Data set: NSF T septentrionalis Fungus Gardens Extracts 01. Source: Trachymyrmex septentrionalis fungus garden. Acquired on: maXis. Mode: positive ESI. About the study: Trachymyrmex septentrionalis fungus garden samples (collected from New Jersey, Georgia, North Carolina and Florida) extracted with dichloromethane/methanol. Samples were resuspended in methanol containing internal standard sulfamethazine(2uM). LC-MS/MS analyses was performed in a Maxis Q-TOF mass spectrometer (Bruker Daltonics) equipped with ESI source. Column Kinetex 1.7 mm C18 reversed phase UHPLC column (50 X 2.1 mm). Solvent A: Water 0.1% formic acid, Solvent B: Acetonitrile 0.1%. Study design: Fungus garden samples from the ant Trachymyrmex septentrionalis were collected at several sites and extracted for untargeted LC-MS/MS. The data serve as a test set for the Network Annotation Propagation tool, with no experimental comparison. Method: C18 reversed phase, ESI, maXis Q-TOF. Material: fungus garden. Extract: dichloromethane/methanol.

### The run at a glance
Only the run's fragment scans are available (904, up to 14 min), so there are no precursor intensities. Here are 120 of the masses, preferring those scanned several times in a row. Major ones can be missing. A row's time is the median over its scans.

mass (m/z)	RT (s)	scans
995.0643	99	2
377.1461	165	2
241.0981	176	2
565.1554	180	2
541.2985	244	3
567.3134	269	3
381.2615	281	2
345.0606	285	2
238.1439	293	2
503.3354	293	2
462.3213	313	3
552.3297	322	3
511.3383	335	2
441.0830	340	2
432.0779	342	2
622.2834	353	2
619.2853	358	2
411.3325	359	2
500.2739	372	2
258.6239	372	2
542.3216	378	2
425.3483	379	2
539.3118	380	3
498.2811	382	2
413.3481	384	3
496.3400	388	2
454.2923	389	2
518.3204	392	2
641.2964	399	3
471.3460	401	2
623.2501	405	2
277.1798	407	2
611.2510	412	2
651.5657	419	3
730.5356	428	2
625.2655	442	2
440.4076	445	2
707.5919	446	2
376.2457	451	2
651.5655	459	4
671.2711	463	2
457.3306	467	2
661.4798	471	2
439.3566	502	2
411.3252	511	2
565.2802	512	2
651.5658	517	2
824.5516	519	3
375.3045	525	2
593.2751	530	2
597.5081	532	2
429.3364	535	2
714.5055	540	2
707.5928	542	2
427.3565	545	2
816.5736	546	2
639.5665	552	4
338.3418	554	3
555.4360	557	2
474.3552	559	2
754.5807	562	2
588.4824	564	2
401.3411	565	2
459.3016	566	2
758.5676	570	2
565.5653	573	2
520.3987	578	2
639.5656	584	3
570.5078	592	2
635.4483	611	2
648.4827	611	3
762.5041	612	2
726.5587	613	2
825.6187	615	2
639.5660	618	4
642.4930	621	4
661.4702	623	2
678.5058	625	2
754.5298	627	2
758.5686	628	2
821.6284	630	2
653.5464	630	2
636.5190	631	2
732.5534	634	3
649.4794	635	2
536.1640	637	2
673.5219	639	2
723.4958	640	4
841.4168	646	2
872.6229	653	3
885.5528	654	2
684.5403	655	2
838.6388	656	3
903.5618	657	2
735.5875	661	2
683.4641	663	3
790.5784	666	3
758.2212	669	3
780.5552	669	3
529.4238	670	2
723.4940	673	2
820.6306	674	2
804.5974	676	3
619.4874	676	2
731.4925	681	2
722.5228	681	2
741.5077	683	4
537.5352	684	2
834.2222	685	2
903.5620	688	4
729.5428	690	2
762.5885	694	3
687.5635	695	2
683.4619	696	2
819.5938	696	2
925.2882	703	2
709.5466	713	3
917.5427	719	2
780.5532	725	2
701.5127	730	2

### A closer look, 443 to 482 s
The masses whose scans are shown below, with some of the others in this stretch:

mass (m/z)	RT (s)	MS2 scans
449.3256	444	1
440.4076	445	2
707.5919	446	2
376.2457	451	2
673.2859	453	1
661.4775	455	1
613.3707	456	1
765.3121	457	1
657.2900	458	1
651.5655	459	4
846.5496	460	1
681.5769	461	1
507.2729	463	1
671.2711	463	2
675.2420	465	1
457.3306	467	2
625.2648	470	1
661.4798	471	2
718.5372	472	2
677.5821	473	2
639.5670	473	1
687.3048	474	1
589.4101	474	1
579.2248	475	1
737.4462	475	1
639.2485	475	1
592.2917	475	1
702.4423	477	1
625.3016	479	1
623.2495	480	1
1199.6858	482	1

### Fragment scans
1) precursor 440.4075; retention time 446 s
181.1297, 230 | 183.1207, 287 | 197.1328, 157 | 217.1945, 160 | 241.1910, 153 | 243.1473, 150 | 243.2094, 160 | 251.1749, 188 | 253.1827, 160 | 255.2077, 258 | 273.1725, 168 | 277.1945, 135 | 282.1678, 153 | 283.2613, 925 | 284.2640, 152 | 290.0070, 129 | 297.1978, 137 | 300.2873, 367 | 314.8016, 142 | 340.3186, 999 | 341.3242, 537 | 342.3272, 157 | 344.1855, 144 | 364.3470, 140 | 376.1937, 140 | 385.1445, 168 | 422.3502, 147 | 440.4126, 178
Best ion formula, uncertain: C27H54NO3+. A better scan would help confirm this. Much of the strong signal is not assigned to this ion.

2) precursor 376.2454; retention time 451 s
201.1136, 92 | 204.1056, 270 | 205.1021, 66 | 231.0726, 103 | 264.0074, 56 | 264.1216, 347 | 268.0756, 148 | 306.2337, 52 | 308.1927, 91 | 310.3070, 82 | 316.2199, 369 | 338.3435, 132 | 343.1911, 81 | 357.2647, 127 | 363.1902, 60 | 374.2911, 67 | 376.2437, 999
Best ion formula, uncertain: C20H35NNaO4+. A better scan would help confirm this.

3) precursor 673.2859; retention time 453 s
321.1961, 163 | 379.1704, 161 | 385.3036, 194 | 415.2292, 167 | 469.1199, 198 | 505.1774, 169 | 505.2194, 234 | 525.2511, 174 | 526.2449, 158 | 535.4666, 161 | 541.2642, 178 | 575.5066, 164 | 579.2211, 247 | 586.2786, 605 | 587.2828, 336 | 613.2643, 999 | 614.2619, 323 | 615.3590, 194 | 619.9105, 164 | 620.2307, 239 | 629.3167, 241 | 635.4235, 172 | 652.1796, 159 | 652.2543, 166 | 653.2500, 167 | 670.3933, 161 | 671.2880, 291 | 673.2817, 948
Precursor loses C2H4O2 to 613.2643. Ranked ion formulas (unconfirmed): C34H43F2N4O6S+, score 0.12. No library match.

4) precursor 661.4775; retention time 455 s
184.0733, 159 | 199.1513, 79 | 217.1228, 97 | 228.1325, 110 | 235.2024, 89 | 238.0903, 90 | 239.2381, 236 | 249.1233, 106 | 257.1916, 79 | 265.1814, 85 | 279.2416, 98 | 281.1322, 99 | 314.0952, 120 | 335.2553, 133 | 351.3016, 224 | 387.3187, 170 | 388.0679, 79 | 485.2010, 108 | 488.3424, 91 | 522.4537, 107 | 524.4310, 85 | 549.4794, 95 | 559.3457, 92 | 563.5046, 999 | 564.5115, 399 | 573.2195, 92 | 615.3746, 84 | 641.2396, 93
Probably PA 33:1, C36H69O8P, as [M+H]+. Confidence 0.74.
Annotated peaks: m/z 563.5046 C36H67O4+ loss of H3PO4 | m/z 351.3016 C19H44O3P+ | m/z 217.1228 C14H17O2+

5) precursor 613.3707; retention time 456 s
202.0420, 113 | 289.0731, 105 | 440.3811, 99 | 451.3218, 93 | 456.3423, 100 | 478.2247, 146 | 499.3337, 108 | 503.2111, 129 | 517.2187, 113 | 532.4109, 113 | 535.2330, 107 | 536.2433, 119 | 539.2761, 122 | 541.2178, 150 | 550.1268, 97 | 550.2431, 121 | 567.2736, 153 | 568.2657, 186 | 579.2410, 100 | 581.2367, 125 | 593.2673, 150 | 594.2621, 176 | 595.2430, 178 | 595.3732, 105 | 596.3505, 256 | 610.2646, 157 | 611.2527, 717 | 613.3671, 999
Best ion formula, uncertain: C34H54NaO8+. A better scan would help confirm this. Much of the strong signal is not assigned to this ion.

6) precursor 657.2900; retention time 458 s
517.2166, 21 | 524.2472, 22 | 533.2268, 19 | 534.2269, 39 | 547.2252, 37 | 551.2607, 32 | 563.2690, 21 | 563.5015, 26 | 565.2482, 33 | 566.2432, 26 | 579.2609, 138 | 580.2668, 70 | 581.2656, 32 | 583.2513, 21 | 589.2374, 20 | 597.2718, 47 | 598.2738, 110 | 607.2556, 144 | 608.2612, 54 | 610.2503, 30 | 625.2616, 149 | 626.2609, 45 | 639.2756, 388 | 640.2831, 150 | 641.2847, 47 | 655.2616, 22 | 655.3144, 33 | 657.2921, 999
Best ion formula, uncertain: C36H41N4O8+. A better scan would help confirm this.

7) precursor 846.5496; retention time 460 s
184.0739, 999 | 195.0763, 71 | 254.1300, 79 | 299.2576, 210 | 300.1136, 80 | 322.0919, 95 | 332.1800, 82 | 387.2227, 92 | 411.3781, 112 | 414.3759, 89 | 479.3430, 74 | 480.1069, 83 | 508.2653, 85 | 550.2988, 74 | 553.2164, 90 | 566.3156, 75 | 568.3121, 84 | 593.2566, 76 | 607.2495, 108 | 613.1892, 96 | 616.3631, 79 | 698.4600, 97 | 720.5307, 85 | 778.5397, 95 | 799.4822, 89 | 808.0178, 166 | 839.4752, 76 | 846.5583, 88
Best ion formula, uncertain: C44H81NO12P+. Confidence 0.76.
Annotated peaks: m/z 846.5583 C44H81NO12P+ (precursor) | m/z 720.5307 C42H75NO6P+ loss of C2H6O6 | m/z 616.3631 C31H55NO9P+ | m/z 550.2988 C22H49NO12P+ | m/z 508.2653 C23H43NO9P+ | m/z 322.0919 C15H16NO7+ | m/z 299.2576 C18H35O3+ | m/z 184.0739 C5H15NO4P+

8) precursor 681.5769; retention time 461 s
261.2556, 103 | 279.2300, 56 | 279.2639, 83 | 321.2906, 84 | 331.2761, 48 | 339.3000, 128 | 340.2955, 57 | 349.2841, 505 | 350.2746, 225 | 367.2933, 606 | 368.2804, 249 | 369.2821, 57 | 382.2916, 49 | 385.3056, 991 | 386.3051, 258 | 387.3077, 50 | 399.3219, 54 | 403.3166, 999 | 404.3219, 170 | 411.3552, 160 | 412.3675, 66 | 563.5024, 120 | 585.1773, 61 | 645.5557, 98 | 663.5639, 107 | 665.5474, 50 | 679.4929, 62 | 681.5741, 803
C40H77N2O6+; most likely C40H76N2O6 as [M+H]+. No structure assigned. Confidence 0.86. Class: Carboxylic acids and derivatives.
Annotated peaks: m/z 681.5741 C40H77N2O6+ (precursor) | m/z 665.5474 C39H73N2O6+ loss of CH4 | m/z 663.5639 C40H75N2O5+ loss of H2O | m/z 645.5557 C40H73N2O4+ loss of 2 H2O | m/z 563.5024 C36H67O4+ loss of C4H10N2O2 | m/z 403.3166 C21H43N2O5+ | m/z 399.3219 C22H43N2O4+ | m/z 385.3056 C21H41N2O4+ | m/z 368.2804 C21H38NO4+ | m/z 349.2841 C21H37N2O2+ | m/z 339.3000 C20H39N2O2+ | m/z 321.2906 C20H37N2O+

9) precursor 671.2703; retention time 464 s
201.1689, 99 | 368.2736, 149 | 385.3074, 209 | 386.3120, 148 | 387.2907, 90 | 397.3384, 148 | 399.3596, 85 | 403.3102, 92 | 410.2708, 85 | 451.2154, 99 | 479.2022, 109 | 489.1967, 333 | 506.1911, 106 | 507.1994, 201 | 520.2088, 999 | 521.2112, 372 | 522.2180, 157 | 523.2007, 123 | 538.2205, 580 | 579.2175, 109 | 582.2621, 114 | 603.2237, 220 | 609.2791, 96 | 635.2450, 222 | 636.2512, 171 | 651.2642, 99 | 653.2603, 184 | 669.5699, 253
Best ion formula, uncertain: C36H39N4O9+. A better scan would help confirm this. Confidence 0.71.
Annotated peaks: m/z 653.2603 C36H37N4O8+ loss of H2O | m/z 603.2237 C35H31N4O6+ | m/z 582.2621 C34H36N3O6+ loss of C2H3NO3 | m/z 523.2007 C35H27N2O3+ | m/z 522.2180 C35H28N3O2+ | m/z 506.1911 C27H28N3O7+ loss of C9H11NO2 | m/z 451.2154 C33H27N2+

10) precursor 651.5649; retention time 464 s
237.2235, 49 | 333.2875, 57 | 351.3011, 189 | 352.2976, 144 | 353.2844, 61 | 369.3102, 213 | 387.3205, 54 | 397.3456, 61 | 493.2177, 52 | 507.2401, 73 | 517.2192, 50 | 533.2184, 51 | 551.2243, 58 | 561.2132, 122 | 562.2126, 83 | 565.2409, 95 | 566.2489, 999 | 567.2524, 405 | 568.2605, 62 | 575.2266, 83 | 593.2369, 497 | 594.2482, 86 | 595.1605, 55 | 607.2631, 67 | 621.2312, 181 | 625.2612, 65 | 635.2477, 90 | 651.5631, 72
Ion formula C39H75N2O5+; adduct and structure open. A better scan would help confirm this. Much of the strong signal is not assigned to this ion.

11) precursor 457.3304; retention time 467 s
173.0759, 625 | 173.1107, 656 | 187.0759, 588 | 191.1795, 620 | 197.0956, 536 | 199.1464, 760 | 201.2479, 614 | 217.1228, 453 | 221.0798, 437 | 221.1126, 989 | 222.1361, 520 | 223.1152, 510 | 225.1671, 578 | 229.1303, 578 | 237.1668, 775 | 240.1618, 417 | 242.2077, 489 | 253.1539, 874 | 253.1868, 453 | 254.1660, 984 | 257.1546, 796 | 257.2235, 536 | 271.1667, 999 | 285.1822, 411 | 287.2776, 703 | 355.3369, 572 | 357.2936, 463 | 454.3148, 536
Best ion formula, uncertain: C29H45O4+.

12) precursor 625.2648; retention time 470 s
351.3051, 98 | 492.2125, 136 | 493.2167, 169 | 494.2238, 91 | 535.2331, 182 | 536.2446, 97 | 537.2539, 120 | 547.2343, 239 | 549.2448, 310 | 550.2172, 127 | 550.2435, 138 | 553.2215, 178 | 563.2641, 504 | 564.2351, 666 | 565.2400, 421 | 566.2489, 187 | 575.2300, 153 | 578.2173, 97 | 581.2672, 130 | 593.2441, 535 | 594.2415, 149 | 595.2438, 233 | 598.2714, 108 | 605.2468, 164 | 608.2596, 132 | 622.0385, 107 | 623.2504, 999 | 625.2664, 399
Best ion formula, uncertain: C35H37N4O7+.

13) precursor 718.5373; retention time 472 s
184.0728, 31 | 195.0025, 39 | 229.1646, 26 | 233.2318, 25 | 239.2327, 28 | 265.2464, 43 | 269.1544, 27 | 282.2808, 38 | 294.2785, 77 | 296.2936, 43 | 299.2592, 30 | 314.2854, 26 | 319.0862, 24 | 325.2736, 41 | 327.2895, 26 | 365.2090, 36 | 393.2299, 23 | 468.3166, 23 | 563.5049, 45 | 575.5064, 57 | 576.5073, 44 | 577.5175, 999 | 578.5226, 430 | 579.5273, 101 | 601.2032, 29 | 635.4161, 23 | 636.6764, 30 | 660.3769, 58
phosphatidylethanolamine; PE 34:1; C39H76NO8P; [M+H]+. Only the total of carbons and double bonds is known.
Annotated peaks: m/z 577.5175 C37H69O4+ loss of C2H8NO4P | m/z 563.5049 C36H67O4+ loss of C3H10NO4P | m/z 325.2736 C20H37O3+ | m/z 296.2936 C19H38NO+ | m/z 294.2785 C19H36NO+

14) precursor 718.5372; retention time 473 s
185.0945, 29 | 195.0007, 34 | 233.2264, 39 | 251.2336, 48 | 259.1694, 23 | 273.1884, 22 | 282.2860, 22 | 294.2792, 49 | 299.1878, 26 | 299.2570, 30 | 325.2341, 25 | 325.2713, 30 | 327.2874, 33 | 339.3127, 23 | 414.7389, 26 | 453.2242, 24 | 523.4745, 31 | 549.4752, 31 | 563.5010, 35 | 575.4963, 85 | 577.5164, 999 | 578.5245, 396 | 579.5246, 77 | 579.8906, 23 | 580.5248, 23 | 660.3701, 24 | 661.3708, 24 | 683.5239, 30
PE 34:1, C39H76NO8P, [M+H]+; phosphatidylethanolamine by its class-specific fragments.
Annotated peaks: m/z 578.5245 C33H73NO4P+ loss of C6H4O4 | m/z 577.5164 C37H69O4+ loss of C2H8NO4P | m/z 294.2792 C19H36NO+

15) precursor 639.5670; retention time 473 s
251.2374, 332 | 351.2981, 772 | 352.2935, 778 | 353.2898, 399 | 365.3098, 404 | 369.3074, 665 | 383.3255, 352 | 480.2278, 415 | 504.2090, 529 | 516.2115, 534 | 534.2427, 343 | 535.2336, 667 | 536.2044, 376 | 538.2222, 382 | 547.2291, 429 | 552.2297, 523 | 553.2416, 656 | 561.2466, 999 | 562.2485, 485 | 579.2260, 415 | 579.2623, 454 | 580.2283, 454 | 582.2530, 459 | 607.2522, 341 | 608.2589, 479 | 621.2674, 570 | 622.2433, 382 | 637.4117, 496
Best ion formula, uncertain: C38H75N2O5+. The call may need more than this one scan. Much of the strong signal is not assigned to this ion.

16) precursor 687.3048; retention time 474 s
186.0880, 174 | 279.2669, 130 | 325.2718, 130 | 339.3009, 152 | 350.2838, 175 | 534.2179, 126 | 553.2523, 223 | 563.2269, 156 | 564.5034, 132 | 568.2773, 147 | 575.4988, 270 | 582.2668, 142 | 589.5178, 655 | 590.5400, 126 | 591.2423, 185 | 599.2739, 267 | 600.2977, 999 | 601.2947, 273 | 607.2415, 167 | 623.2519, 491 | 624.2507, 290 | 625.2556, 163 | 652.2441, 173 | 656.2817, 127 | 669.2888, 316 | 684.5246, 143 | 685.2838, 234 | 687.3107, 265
No confident formula. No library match.

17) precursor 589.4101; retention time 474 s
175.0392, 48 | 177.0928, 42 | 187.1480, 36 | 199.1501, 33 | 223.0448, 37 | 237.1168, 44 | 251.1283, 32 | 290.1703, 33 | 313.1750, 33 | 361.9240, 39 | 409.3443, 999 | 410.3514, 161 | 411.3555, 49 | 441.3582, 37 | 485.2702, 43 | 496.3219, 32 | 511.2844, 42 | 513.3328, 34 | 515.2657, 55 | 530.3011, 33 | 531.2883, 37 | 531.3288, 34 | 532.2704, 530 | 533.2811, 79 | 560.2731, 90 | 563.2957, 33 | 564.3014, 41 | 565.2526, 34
Best ion formula, uncertain: C35H57O7+. Confidence 0.72.
Annotated peaks: m/z 409.3443 C29H45O+ loss of C6H12O6 | m/z 175.0392 C10H7O3+

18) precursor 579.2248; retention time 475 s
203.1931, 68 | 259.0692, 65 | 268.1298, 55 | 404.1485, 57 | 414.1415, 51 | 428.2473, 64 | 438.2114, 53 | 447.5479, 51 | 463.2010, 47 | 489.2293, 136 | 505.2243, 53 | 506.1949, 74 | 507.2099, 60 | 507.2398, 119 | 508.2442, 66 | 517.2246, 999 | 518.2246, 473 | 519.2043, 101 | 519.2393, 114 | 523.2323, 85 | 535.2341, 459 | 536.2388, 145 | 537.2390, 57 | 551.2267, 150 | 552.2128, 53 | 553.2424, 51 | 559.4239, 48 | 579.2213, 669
Precursor loses CO2 to 535.2341, C2H4O2 to 519.2043. No confident formula. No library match.

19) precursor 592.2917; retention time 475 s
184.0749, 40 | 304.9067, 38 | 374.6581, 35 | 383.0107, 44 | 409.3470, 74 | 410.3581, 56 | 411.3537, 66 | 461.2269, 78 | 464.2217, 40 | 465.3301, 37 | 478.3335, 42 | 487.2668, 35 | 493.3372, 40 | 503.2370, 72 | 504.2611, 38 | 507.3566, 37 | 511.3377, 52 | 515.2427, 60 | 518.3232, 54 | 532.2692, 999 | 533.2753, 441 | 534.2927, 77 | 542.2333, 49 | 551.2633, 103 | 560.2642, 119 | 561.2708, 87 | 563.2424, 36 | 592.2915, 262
Precursor loses CH4O to 560.2642, C2H4O2 to 532.2692. No confident formula. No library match.

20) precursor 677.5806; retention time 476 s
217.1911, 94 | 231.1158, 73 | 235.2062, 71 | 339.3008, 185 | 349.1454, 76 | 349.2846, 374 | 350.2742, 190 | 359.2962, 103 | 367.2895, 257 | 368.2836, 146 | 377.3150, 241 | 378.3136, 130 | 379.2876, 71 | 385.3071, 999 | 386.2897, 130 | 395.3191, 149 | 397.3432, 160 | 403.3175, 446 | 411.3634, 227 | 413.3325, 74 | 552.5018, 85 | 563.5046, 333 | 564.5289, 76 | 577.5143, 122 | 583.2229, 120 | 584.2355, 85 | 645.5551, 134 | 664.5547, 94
Best ion formula, uncertain: C41H77N2O5+. A better scan would help confirm this. Confidence 0.70.
Annotated peaks: m/z 645.5551 C40H73N2O4+ loss of CH4O | m/z 563.5046 C36H67O4+ loss of C5H10N2O | m/z 403.3175 C21H43N2O5+ | m/z 397.3432 C23H45N2O3+ | m/z 386.2897 C21H40NO5+ | m/z 385.3071 C21H41N2O4+ | m/z 378.3136 C24H42O3+• | m/z 377.3150 C23H41N2O2+ | m/z 368.2836 C24H36N2O+• | m/z 349.2846 C21H37N2O2+ | m/z 339.3008 C20H39N2O2+ | m/z 235.2062 C16H27O+ | m/z 231.1158 C18H15+ | m/z 217.1911 C11H25N2O2+

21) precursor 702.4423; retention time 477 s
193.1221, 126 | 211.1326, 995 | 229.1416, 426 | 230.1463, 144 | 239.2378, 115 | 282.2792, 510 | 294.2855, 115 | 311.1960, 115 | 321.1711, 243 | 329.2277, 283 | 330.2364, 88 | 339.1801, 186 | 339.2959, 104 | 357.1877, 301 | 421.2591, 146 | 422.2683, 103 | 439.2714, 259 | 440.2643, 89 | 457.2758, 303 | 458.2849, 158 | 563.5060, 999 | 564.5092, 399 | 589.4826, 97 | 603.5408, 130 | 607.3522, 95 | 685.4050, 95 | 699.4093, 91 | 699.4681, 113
Best ion formula, uncertain: C36H64NO12+. A better scan would help confirm this.

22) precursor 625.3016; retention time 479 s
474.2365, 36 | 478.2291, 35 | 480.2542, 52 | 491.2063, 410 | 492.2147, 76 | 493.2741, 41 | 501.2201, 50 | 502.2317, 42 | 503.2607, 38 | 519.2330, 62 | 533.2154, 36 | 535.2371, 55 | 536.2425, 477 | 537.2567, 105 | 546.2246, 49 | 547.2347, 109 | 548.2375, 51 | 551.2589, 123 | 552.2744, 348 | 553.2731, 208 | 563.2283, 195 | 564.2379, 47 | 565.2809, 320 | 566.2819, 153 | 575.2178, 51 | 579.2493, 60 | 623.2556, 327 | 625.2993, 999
C36H41N4O6+; most likely C36H40N4O6 as [M+H]+. No structure assigned. A better scan would help confirm this. Confidence 0.70.
Ranked candidates for C36H40N4O6 [M+H]+: COC(=O)CCC1=C(C)c2cc3[nH]c(cc3C)cc3[nH]c(cc4nc(cc1n2)C(CCC(=O)OC)=C4C)c(CCC(=O)OC)c3C 0.05 | COC(=O)CCc1c2[nH]c(c1C)C=c1[nH]c(c(C)c1C(C)=O)=Cc1[nH]c(c(C)c1C(C)=O)C=c1[nH]c(c(CCC(=O)OC)c1C)=C2 0.04 | CCC1=C(C)C2=CC3=C(C=CO)C(C)(O)C(=CC4=NC(=CC5=NC(=CC1=N2)C(C)=C5CCC(=O)OC)C(CCC(=O)OC)=C4C)N3 0.04 | other 0.87
Annotated peaks: m/z 625.2993 C36H41N4O6+ (precursor) | m/z 579.2493 C35H35N2O6+ loss of CH6N2 | m/z 565.2809 C34H37N4O4+ loss of C2H4O2 | m/z 564.2379 C35H34NO6+ loss of CH7N3 | m/z 563.2283 C33H31N4O5+ | m/z 552.2744 C35H38NO5+ loss of CH3N3O | m/z 547.2347 C33H31N4O4+ | m/z 546.2246 C35H32NO5+ | m/z 536.2425 C34H34NO5+ loss of C2H7N3O | m/z 535.2371 C34H33NO5+• | m/z 502.2317 C29H32N3O5+ loss of C7H9NO | m/z 493.2741 C34H37O3+ loss of C2H4N4O3 | m/z 491.2063 C30H27N4O3+ loss of C6H14O3 | m/z 480.2542 C32H34NO3+ loss of C4H7N3O3 | m/z 478.2291 C34H28N3+ | m/z 474.2365 C28H32N3O4+ loss of C8H9NO2

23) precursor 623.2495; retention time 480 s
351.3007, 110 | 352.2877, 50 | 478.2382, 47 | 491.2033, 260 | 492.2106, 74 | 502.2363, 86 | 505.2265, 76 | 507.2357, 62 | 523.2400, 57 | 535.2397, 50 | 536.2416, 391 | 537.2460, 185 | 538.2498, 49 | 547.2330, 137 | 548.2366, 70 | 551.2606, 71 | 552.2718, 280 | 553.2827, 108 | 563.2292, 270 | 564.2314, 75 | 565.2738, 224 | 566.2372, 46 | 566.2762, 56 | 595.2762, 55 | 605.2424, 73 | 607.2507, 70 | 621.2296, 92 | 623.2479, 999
Ion formula C35H35N4O7+; adduct and structure open. A better scan would help confirm this.

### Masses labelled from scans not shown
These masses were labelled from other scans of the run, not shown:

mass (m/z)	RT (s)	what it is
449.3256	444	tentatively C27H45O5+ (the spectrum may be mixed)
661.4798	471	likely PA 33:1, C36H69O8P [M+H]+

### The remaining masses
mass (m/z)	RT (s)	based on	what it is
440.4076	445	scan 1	tentatively C27H54NO3+ (the spectrum may be mixed)
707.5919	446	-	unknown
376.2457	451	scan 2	tentatively C20H35NNaO4+
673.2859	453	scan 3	unknown
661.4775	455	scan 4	likely PA 33:1, C36H69O8P [M+H]+
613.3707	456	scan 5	tentatively C34H54NaO8+ (the spectrum may be mixed)
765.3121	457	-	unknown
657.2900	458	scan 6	tentatively C36H41N4O8+
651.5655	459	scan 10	probably C39H75N2O5+ (the spectrum may be mixed)
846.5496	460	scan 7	tentatively C44H81NO12P+
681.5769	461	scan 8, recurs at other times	probably C40H76N2O6 [M+H]+ (perhaps background, or a peak's tail)
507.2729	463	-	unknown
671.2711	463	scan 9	tentatively C36H39N4O9+
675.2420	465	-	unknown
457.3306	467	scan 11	tentatively C29H45O4+
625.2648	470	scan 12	tentatively C35H37N4O7+
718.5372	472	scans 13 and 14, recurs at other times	PE 34:1, C39H76NO8P [M+H]+ (perhaps background, or a peak's tail)
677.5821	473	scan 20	tentatively C41H77N2O5+
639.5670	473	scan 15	tentatively C38H75N2O5+ (the spectrum may be mixed)
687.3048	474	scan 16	unknown
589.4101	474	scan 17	tentatively C35H57O7+
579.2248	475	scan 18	unknown
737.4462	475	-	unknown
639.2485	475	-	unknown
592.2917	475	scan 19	unknown
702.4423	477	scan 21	tentatively C36H64NO12+
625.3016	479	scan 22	probably C36H40N4O6 [M+H]+
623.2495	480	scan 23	probably C35H35N4O7+
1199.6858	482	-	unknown